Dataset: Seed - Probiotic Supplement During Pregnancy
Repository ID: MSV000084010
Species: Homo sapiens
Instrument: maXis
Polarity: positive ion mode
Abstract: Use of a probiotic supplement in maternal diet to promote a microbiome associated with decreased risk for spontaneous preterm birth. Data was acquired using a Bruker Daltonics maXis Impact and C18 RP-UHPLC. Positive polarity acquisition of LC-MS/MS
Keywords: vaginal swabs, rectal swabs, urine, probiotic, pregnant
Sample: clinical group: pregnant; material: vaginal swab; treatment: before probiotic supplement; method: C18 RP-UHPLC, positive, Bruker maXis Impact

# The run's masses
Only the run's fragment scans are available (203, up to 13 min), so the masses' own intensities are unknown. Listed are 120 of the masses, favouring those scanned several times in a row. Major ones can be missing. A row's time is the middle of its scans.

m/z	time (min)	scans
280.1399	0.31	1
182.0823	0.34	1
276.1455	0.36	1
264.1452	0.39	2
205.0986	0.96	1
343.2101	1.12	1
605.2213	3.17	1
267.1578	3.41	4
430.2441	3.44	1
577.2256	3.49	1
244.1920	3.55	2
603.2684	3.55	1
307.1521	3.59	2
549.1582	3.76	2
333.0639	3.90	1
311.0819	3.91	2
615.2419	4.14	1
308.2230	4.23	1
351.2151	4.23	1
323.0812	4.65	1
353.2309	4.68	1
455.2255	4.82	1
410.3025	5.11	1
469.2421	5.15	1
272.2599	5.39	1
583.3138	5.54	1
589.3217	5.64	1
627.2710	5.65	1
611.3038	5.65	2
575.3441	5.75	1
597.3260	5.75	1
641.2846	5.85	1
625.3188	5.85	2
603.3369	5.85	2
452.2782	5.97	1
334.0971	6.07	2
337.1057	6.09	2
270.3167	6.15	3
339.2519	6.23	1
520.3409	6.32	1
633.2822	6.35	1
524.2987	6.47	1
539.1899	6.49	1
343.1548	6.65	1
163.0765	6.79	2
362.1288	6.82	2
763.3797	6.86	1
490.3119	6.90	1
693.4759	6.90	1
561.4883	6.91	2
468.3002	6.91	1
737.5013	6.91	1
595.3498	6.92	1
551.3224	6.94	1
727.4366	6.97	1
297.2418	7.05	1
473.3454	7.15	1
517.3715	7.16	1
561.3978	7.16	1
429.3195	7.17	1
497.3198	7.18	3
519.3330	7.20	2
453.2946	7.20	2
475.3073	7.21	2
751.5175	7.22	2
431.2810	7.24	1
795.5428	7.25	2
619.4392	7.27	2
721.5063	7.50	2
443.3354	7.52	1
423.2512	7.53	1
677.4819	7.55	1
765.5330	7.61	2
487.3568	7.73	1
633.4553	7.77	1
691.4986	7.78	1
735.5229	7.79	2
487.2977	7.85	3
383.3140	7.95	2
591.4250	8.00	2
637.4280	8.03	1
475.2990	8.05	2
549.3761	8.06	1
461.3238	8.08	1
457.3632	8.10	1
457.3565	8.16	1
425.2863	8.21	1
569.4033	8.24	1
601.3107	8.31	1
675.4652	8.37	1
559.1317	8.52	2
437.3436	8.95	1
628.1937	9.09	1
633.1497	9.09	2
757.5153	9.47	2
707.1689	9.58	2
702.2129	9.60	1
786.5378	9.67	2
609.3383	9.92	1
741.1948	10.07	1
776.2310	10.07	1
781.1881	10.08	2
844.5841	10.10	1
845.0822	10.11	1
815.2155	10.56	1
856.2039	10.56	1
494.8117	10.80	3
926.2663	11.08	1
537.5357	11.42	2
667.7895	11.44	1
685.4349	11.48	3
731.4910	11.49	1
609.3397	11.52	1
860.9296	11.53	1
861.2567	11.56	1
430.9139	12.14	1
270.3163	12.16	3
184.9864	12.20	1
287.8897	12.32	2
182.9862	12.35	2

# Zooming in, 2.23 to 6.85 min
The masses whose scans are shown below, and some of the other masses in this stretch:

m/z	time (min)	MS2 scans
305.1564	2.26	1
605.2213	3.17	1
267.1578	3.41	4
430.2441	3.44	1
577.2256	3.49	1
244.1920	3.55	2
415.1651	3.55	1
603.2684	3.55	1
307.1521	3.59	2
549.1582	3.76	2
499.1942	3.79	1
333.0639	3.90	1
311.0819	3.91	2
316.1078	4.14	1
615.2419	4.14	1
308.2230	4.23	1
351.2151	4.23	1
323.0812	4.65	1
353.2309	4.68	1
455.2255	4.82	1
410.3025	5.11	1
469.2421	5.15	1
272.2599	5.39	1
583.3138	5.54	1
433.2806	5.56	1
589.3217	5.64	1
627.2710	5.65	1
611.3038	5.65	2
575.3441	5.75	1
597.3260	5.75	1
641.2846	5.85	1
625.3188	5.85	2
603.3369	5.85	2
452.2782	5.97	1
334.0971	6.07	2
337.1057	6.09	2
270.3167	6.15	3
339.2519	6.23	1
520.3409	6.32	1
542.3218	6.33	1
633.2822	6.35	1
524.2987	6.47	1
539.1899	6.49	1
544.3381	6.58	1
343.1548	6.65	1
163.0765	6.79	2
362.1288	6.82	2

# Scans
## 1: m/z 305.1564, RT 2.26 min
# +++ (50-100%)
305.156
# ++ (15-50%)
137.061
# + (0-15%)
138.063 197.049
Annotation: [M+Na]+ of C12H26O7, probably Hexaethylene glycol, OCCOCCOCCOCCOCCOCCO. Estimated probability 0.87. Likely class: Organooxygen compounds. Another ion of the same compound would help confirm this.
Peak formulas, by exact mass: m/z 137.061 C8H9O2+ | m/z 305.156 precursor

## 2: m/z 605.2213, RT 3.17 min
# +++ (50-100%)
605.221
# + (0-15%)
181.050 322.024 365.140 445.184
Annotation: Best ion formula, uncertain: C28H38NaO13+. A better scan would help confirm this. Estimated probability 0.82.
Peak formulas, by exact mass: m/z 181.050 C9H9O4+ | m/z 605.221 precursor

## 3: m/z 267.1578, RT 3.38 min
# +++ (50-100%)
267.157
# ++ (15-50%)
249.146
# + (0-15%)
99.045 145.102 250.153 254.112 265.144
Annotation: [M+Na]+ of C13H24O4; a weak lead is Brassylic acid, O=C(O)CCCCCCCCCCCC(=O)O or something close to it. Estimated probability 0.54.
Peak formulas, by exact mass: m/z 99.045 C5H7O2+ | m/z 145.102 C11H13+ | m/z 249.146 C13H22NaO3+ (loss of H2O) | m/z 267.157 precursor
Possible structures for C13H24O4 [M+Na]+ (probability): Brassylic acid, O=C(O)CCCCCCCCCCCC(=O)O: 0.40 | 7-Megastigmene-3,5,6,9-tetraol, CC(O)C=CC1(O)C(C)(C)CC(O)CC1(C)O: 0.03 | none of these: 0.57

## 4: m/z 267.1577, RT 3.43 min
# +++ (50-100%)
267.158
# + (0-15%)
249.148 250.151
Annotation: C13H24NaO4+; most likely C13H24O4 as [M+Na]+. No structure assigned. Estimated probability 0.76.
Peak formulas, by exact mass: m/z 249.148 C13H22NaO3+ (loss of H2O) | m/z 267.158 precursor
Possible structures for C13H24O4 [M+Na]+ (probability): Brassylic acid, O=C(O)CCCCCCCCCCCC(=O)O: 0.26 | none of these: 0.74

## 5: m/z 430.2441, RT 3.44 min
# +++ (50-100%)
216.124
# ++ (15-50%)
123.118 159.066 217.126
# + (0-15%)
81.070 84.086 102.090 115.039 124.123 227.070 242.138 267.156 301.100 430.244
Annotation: [M+H]+ of C21H35NO8, probably COC(=O)CCC(=O)OCCN1C(C)(C)CC(OC(=O)CCC(=O)OC)CC1(C)C. Estimated probability 0.78. Likely class: Carboxylic acids and derivatives.
Peak formulas, by exact mass: m/z 115.039 C5H7O3+ (piece *C(=O)CCC(=O)OC) | m/z 123.118 C9H15+ | m/z 159.066 C7H11O4+ (piece *CCOC(=O)CCC(=O)OC) | m/z 216.124 C10H18NO4+ | m/z 227.070 C14H11O3+ | m/z 242.138 C12H20NO4+ | m/z 430.244 precursor
Possible structures for C21H35NO8 [M+H]+ (probability): COC(=O)CCC(=O)OCCN1C(C)(C)CC(OC(=O)CCC(=O)OC)CC1(C)C: 0.78 | none of these: 0.22

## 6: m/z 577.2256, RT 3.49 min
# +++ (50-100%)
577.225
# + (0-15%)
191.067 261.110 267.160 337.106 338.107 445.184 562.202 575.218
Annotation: Best ion formula, uncertain: C27H38NaO12+. Estimated probability 0.50.
Peak formulas, by exact mass: m/z 191.067 C9H12NaO3+ | m/z 267.160 C15H23O4+ | m/z 337.106 C18H18NaO5+ | m/z 445.184 C22H30NaO8+

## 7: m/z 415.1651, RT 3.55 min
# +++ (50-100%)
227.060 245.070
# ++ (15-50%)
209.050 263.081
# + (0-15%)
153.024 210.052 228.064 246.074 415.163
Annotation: Reads as metal adduct ion. A better scan would help confirm this. Estimated probability 0.73.

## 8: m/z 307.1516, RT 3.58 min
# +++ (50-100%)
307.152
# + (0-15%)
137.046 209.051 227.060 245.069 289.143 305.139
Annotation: Best ion formula, uncertain: C15H24NaO5+. A better scan would help confirm this. Estimated probability 0.81.
Peak formulas, by exact mass: m/z 137.046 C4H9O5+ | m/z 289.143 C15H22NaO4+ (loss of H2O) | m/z 307.152 precursor

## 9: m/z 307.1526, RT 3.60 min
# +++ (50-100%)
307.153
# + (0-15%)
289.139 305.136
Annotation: Best ion formula, uncertain: C15H24NaO5+. A better scan would help confirm this. Estimated probability 0.76.
Peak formulas, by exact mass: m/z 289.139 C15H22NaO4+ (loss of H2O) | m/z 307.153 precursor

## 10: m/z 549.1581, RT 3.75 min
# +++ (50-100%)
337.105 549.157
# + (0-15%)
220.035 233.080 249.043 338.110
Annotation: [M+Na]+ of C24H30O13; a weak lead is COc1cc(C(=O)OCC2OC(Oc3cc(OC)c(OC)c(OC)c3)C(O)C(O)C2O)cc(OC)c1O or something close to it. Another ion of the same compound would help confirm this. Estimated probability 0.50.
Peak formulas, by exact mass: m/z 337.105 C18H18NaO5+ | m/z 549.157 precursor

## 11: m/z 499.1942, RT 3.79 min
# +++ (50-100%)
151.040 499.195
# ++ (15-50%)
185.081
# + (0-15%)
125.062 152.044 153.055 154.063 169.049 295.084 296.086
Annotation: By mass alone: 125.062 C7H9O2+. Ranked ion formulas (unconfirmed): C25H32NaO9+, score 0.17.

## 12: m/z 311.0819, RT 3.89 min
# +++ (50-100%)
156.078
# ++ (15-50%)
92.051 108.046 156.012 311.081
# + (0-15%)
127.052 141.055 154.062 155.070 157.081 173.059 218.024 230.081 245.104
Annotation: [M+H]+ of C12H14N4O4S, probably Sulfadimethoxine, COc1cc(NS(=O)(=O)c2ccc(N)cc2)nc(OC)n1. Estimated probability 0.79. Likely class: Benzene and substituted derivatives.
Peak formulas, by exact mass: m/z 92.051 C6H6N+ (piece *c1ccc(N)cc1) | m/z 108.046 C6H6NO+ | m/z 141.055 C7H9O3+ | m/z 154.062 C6H8N3O2+ (piece *Nc1cc(OC)nc(OC)n1) | m/z 155.070 C8H11O3+ | m/z 156.012 C6H6NO2S+ (piece *S(=O)(=O)c1ccc(N)cc1) | m/z 156.078 C6H10N3O2+ (piece *Nc1cc(OC)nc(OC)n1) | m/z 218.024 C6H8N3O4S+ (piece *S(=O)(=O)Nc1cc(OC)nc(OC)n1) | m/z 245.104 C12H13N4O2+ (loss of H2O2S) | m/z 311.081 precursor
Possible structures for C12H14N4O4S [M+H]+ (probability): Sulfadimethoxine, COc1cc(NS(=O)(=O)c2ccc(N)cc2)nc(OC)n1: 0.79 | sulphamoprine, COc1cc(OC)nc(NS(=O)(=O)c2ccc(N)cc2)n1: 0.09 | Sulfadoxine, COc1ncnc(NS(=O)(=O)c2ccc(N)cc2)c1OC: 0.05 | none of these: 0.07

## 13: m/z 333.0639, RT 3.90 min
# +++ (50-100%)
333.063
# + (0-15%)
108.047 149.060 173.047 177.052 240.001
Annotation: Elutes with scan 12, and together they fit one molecule, C12H14N4O4S, as [M+H]+ there and [M+Na]+ here. The ion is then C12H14N4NaO4S+.
Peak formulas, by exact mass: m/z 149.060 C9H9O2+ | m/z 177.052 C8H10NaO3+ | m/z 333.063 precursor

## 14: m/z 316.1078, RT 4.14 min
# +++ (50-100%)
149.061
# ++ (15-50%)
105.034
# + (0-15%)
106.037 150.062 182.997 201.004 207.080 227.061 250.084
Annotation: Best ion formula, uncertain: C19H16FNNaO+. Another ion of the same compound would help confirm this. Estimated probability 0.53.
Peak formulas, by exact mass: m/z 105.034 C7H5O+

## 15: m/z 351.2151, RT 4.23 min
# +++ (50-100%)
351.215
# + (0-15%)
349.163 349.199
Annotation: Best ion formula, uncertain: C18H32NaO5+.

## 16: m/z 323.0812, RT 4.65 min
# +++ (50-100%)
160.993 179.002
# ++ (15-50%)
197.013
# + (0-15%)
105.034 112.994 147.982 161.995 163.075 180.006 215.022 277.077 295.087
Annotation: Reads as metal adduct ion. Estimated probability 0.71.

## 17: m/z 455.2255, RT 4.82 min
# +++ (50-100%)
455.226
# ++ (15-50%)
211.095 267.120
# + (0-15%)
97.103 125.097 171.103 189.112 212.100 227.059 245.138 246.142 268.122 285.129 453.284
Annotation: Best ion formula, uncertain: C21H36NaO9+.
Peak formulas, by exact mass: m/z 97.103 C7H13+ | m/z 125.097 C8H13O+ | m/z 171.103 C9H15O3+ | m/z 189.112 C9H17O4+ | m/z 267.120 C12H20NaO5+ | m/z 285.129 C12H22NaO6+ | m/z 455.226 precursor

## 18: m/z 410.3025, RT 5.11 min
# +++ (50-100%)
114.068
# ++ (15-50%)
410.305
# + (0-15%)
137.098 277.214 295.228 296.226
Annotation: Ranked ion formulas (unconfirmed): C22H40N3O4+, score 0.19.

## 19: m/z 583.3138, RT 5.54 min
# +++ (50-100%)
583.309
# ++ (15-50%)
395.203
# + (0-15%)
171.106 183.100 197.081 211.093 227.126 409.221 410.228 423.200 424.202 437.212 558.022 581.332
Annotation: Best ion formula, uncertain: C28H48NaO11+.
Peak formulas, by exact mass: m/z 211.093 C9H16NaO4+ | m/z 423.200 C20H32NaO8+ | m/z 437.212 C21H34NaO8+ | m/z 583.309 precursor

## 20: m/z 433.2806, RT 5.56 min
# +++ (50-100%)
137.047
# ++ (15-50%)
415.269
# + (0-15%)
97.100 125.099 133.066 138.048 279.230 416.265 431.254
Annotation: Best ion formula, uncertain: C23H37N4O4+. Estimated probability 0.61.
Peak formulas, by exact mass: m/z 133.066 C9H9O+ | m/z 137.047 C5H5N4O+ | m/z 415.269 C23H35N4O3+ (loss of H2O)

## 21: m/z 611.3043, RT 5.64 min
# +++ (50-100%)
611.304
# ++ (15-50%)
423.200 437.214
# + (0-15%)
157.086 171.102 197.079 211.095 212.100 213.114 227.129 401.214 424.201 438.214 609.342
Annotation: Best ion formula, uncertain: C29H48NaO12+.
Peak formulas, by exact mass: m/z 157.086 C8H13O3+ | m/z 171.102 C9H15O3+ | m/z 197.079 C8H14NaO4+ | m/z 213.114 C11H17O4+ | m/z 227.129 C12H19O4+ | m/z 611.304 precursor

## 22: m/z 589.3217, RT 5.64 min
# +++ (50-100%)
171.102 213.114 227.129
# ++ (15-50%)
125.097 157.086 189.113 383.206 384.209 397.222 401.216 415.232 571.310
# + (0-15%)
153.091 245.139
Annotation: Best ion formula, uncertain: C29H49O12+.
Peak formulas, by exact mass: m/z 125.097 C8H13O+ | m/z 153.091 C9H13O2+ | m/z 157.086 C8H13O3+ | m/z 171.102 C9H15O3+ | m/z 189.113 C9H17O4+ | m/z 213.114 C11H17O4+ | m/z 227.129 C12H19O4+ | m/z 245.139 C12H21O5+ | m/z 383.206 C20H31O7+ | m/z 397.222 C21H33O7+ | m/z 401.216 C20H33O8+ | m/z 415.232 C21H35O8+ | m/z 571.310 C29H47O11+ (loss of H2O)

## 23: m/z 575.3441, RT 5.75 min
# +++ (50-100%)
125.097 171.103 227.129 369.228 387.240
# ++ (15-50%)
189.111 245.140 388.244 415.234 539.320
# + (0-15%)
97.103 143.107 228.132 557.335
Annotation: Best ion formula, uncertain: C29H51O11+.
Peak formulas, by exact mass: m/z 97.103 C7H13+ | m/z 125.097 C8H13O+ | m/z 143.107 C8H15O2+ | m/z 171.103 C9H15O3+ | m/z 189.111 C9H17O4+ | m/z 227.129 C12H19O4+ | m/z 245.140 C12H21O5+ | m/z 369.228 C20H33O6+ | m/z 387.240 C20H35O7+ | m/z 415.234 C21H35O8+ | m/z 539.320 C29H47O9+ (loss of 2 H2O) | m/z 557.335 C29H49O10+ (loss of H2O)

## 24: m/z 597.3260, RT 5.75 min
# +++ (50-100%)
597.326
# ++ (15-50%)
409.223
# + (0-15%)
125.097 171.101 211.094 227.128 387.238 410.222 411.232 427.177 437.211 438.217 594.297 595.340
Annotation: Best ion formula, uncertain: C29H50NaO11+.
Peak formulas, by exact mass: m/z 125.097 C8H13O+ | m/z 211.094 C9H16NaO4+ | m/z 411.232 C20H36NaO7+ | m/z 437.211 C21H34NaO8+ | m/z 597.326 precursor

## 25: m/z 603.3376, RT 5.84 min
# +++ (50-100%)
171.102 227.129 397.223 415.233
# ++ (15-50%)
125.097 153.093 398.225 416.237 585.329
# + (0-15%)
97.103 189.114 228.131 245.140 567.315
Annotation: Best ion formula, uncertain: C30H51O12+.
Peak formulas, by exact mass: m/z 97.103 C7H13+ | m/z 125.097 C8H13O+ | m/z 153.093 C9H13O2+ | m/z 171.102 C9H15O3+ | m/z 189.114 C9H17O4+ | m/z 227.129 C12H19O4+ | m/z 245.140 C12H21O5+ | m/z 397.223 C21H33O7+ | m/z 415.233 C21H35O8+ | m/z 567.315 C30H47O10+ (loss of 2 H2O) | m/z 585.329 C30H49O11+ (loss of H2O)

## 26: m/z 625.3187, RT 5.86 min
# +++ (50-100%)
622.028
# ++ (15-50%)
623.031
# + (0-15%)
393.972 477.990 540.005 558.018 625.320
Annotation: The ion is C30H50NaO12+. Another ion of the same compound would help confirm this. Much of the strong signal is not assigned to this ion.

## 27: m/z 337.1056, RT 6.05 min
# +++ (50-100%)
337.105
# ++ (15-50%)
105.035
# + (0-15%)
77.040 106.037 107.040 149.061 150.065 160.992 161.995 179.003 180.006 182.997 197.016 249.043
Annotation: [M+Na]+ of C18H18O5, probably Diethylene glycol dibenzoate, O=C(OCCOCCOC(=O)c1ccccc1)c1ccccc1. Estimated probability 0.85. Likely class: Benzene and substituted derivatives.
Peak formulas, by exact mass: m/z 77.040 C6H5+ phenyl | m/z 105.035 C7H5O+ benzoyl | m/z 149.061 C9H9O2+ (piece *CCOC(=O)c1ccccc1) | m/z 337.105 precursor
Possible structures for C18H18O5 [M+Na]+ (probability): Diethylene glycol dibenzoate, O=C(OCCOCCOC(=O)c1ccccc1)c1ccccc1: 0.85 | none of these: 0.15

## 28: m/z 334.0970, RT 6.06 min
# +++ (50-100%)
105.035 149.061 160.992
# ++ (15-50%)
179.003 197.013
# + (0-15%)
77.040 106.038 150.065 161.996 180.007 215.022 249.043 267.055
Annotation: Ranked ion formulas (unconfirmed): C11H21NNaO7S+, score 0.61. The first would be C11H21NO7S as [M+Na]+. Assuming C11H21NNaO7S+: assigned product ions: 267.055 C9H15O7S+, 197.013 C5H9O6S+, 179.003 C5H7O5S+, 160.992 C5H5O4S+, 149.061 C9H9O2+, 105.035 C7H5O+.

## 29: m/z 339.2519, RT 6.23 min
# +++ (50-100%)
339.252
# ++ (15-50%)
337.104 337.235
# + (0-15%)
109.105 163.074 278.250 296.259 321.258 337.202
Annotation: The ion is C18H36NaO4+. Another ion of the same compound would help confirm this.

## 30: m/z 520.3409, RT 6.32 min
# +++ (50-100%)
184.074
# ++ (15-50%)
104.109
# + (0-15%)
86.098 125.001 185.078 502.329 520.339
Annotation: LPC 18:2, C26H50NO7P, [M+H]+; lysophosphatidylcholine by its class-specific fragments.
Peak formulas, by exact mass: m/z 86.098 C5H12N+ | m/z 104.109 C5H14NO+ | m/z 125.001 C2H6O4P+ | m/z 520.339 precursor

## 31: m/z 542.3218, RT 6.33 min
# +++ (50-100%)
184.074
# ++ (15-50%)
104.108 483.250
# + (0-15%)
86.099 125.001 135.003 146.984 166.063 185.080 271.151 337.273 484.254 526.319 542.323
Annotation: Comes out with scan 30, and together they fit one molecule, C26H50NO7P, as [M+H]+ there and [M+Na]+ here. That would make the ion C26H50NNaO7P+.
Peak formulas, by exact mass: m/z 104.108 C5H14NO+ | m/z 146.984 C4H4O4P+ | m/z 483.250 C23H41NaO7P+ (loss of C3H9N) | m/z 542.323 precursor

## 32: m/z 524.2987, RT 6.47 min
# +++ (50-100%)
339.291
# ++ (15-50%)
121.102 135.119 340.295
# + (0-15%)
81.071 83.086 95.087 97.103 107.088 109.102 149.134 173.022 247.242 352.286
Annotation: Probably LPS 18:1, C24H46NO9P, as [M+H]+. Estimated probability 0.84.
Peak formulas, by exact mass: m/z 81.071 C6H9+ | m/z 83.086 C6H11+ | m/z 95.087 C7H11+ | m/z 97.103 C7H13+ | m/z 109.102 C8H13+ | m/z 121.102 C9H13+ | m/z 135.119 C10H15+ | m/z 149.134 C11H17+ | m/z 247.242 C18H31+ | m/z 339.291 C21H39O3+ | m/z 352.286 C21H38NO3+

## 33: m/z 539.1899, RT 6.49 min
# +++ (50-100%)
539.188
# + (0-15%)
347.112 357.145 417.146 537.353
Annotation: Best ion formula, uncertain: C27H32NaO10+. Another ion of the same compound would help confirm this. Estimated probability 0.73.

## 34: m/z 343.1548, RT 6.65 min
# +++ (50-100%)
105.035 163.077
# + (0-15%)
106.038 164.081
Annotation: Tentatively Di(propylene glycol) dibenzoate, CC(COCC(C)OC(=O)c1ccccc1)OC(=O)c1ccccc1 (C20H22O5, [M+H]+). Estimated probability 0.60.
Peak formulas, by exact mass: m/z 105.035 C7H5O+ | m/z 163.077 C10H11O2+
Possible structures for C20H22O5 [M+H]+ (probability): Di(propylene glycol) dibenzoate, CC(COCC(C)OC(=O)c1ccccc1)OC(=O)c1ccccc1: 0.60 | 2-(2-benzoyloxypropoxy)propyl benzoate, CC(COC(=O)c1ccccc1)OCC(C)OC(=O)c1ccccc1: 0.11 | 3-(3-benzoyloxypropoxy)propyl benzoate, O=C(OCCCOCCCOC(=O)c1ccccc1)c1ccccc1: 0.10 | 2-(1-benzoyloxypropan-2-yloxy)propyl benzoate, CC(COC(=O)c1ccccc1)OC(C)COC(=O)c1ccccc1: 0.09 | none of these: 0.10

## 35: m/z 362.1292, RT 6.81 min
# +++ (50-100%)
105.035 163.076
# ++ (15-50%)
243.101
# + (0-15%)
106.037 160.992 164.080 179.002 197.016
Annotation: Unknown.

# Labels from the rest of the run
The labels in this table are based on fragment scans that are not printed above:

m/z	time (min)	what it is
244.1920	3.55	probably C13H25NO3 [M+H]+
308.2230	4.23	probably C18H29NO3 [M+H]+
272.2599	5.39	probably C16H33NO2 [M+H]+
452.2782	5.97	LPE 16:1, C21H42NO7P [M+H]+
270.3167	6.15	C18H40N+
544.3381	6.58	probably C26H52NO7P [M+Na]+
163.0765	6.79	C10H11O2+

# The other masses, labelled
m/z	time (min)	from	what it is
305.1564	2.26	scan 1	likely Hexaethylene glycol, C12H26O7 [M+Na]+, usually a lab contaminant
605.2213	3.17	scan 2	tentatively C28H38NaO13+
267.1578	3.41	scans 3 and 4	tentatively Brassylic acid or an isomer, C13H24O4 [M+Na]+, usually a lab contaminant
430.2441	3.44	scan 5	likely COC(=O)CCC(=O)OCCN1C(C)(C)CC(OC(=O)CCC(=O)OC)CC1(C)C, C21H35NO8 [M+H]+, usually a lab contaminant
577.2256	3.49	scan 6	tentatively C27H38NaO12+
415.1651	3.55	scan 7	probably a metal adduct ion
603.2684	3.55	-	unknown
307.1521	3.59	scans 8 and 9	tentatively C15H24NaO5+
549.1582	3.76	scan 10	tentatively COc1cc(C(=O)OCC2OC(Oc3cc(OC)c(OC)c(OC)c3)C(O)C(O)C2O)cc(OC)c1O or an isomer, C24H30O13 [M+Na]+
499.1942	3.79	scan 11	unknown
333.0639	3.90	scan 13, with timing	probably [M+Na]+ of the molecule that gives 311.0819 (likely Sulfadimethoxine), often an added standard
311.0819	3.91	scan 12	likely Sulfadimethoxine, C12H14N4O4S [M+H]+, often an added standard
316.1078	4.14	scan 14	tentatively C19H16FNNaO+
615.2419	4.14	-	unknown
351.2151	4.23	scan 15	tentatively C18H32NaO5+
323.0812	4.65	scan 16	probably a metal adduct ion
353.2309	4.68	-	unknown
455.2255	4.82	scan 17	tentatively C21H36NaO9+
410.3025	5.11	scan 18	unknown
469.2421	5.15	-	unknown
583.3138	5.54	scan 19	tentatively C28H48NaO11+
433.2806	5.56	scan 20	tentatively C23H37N4O4+
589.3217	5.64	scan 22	tentatively C29H49O12+
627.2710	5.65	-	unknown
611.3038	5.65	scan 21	tentatively C29H48NaO12+
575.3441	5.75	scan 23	tentatively C29H51O11+
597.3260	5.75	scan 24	tentatively C29H50NaO11+
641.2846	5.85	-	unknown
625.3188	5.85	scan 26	probably C30H50NaO12+ (the spectrum may be mixed)
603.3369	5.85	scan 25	tentatively C30H51O12+
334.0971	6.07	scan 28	unknown
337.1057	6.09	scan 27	likely Diethylene glycol dibenzoate, C18H18O5 [M+Na]+, usually a lab contaminant
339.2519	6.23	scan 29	probably C18H36NaO4+
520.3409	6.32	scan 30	LPC 18:2, C26H50NO7P [M+H]+
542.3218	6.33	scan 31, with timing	probably [M+Na]+ of the molecule that gives 520.3409 (LPC 18:2)
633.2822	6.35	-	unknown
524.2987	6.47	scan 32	likely LPS 18:1, C24H46NO9P [M+H]+
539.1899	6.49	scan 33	tentatively C27H32NaO10+
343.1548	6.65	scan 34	tentatively Di(propylene glycol) dibenzoate, C20H22O5 [M+H]+, usually a lab contaminant
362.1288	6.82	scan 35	unknown

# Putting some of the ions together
- At 3.91 min, 2 masses probably come from one molecule, likely Sulfadimethoxine (C12H14N4O4S), often an added standard: 311.0819 [M+H]+ and 333.0639 [M+Na]+.
- At 6.32 min, 2 masses probably come from one molecule, LPC 18:2 (C26H50NO7P): 520.3409 [M+H]+ and 542.3218 [M+Na]+.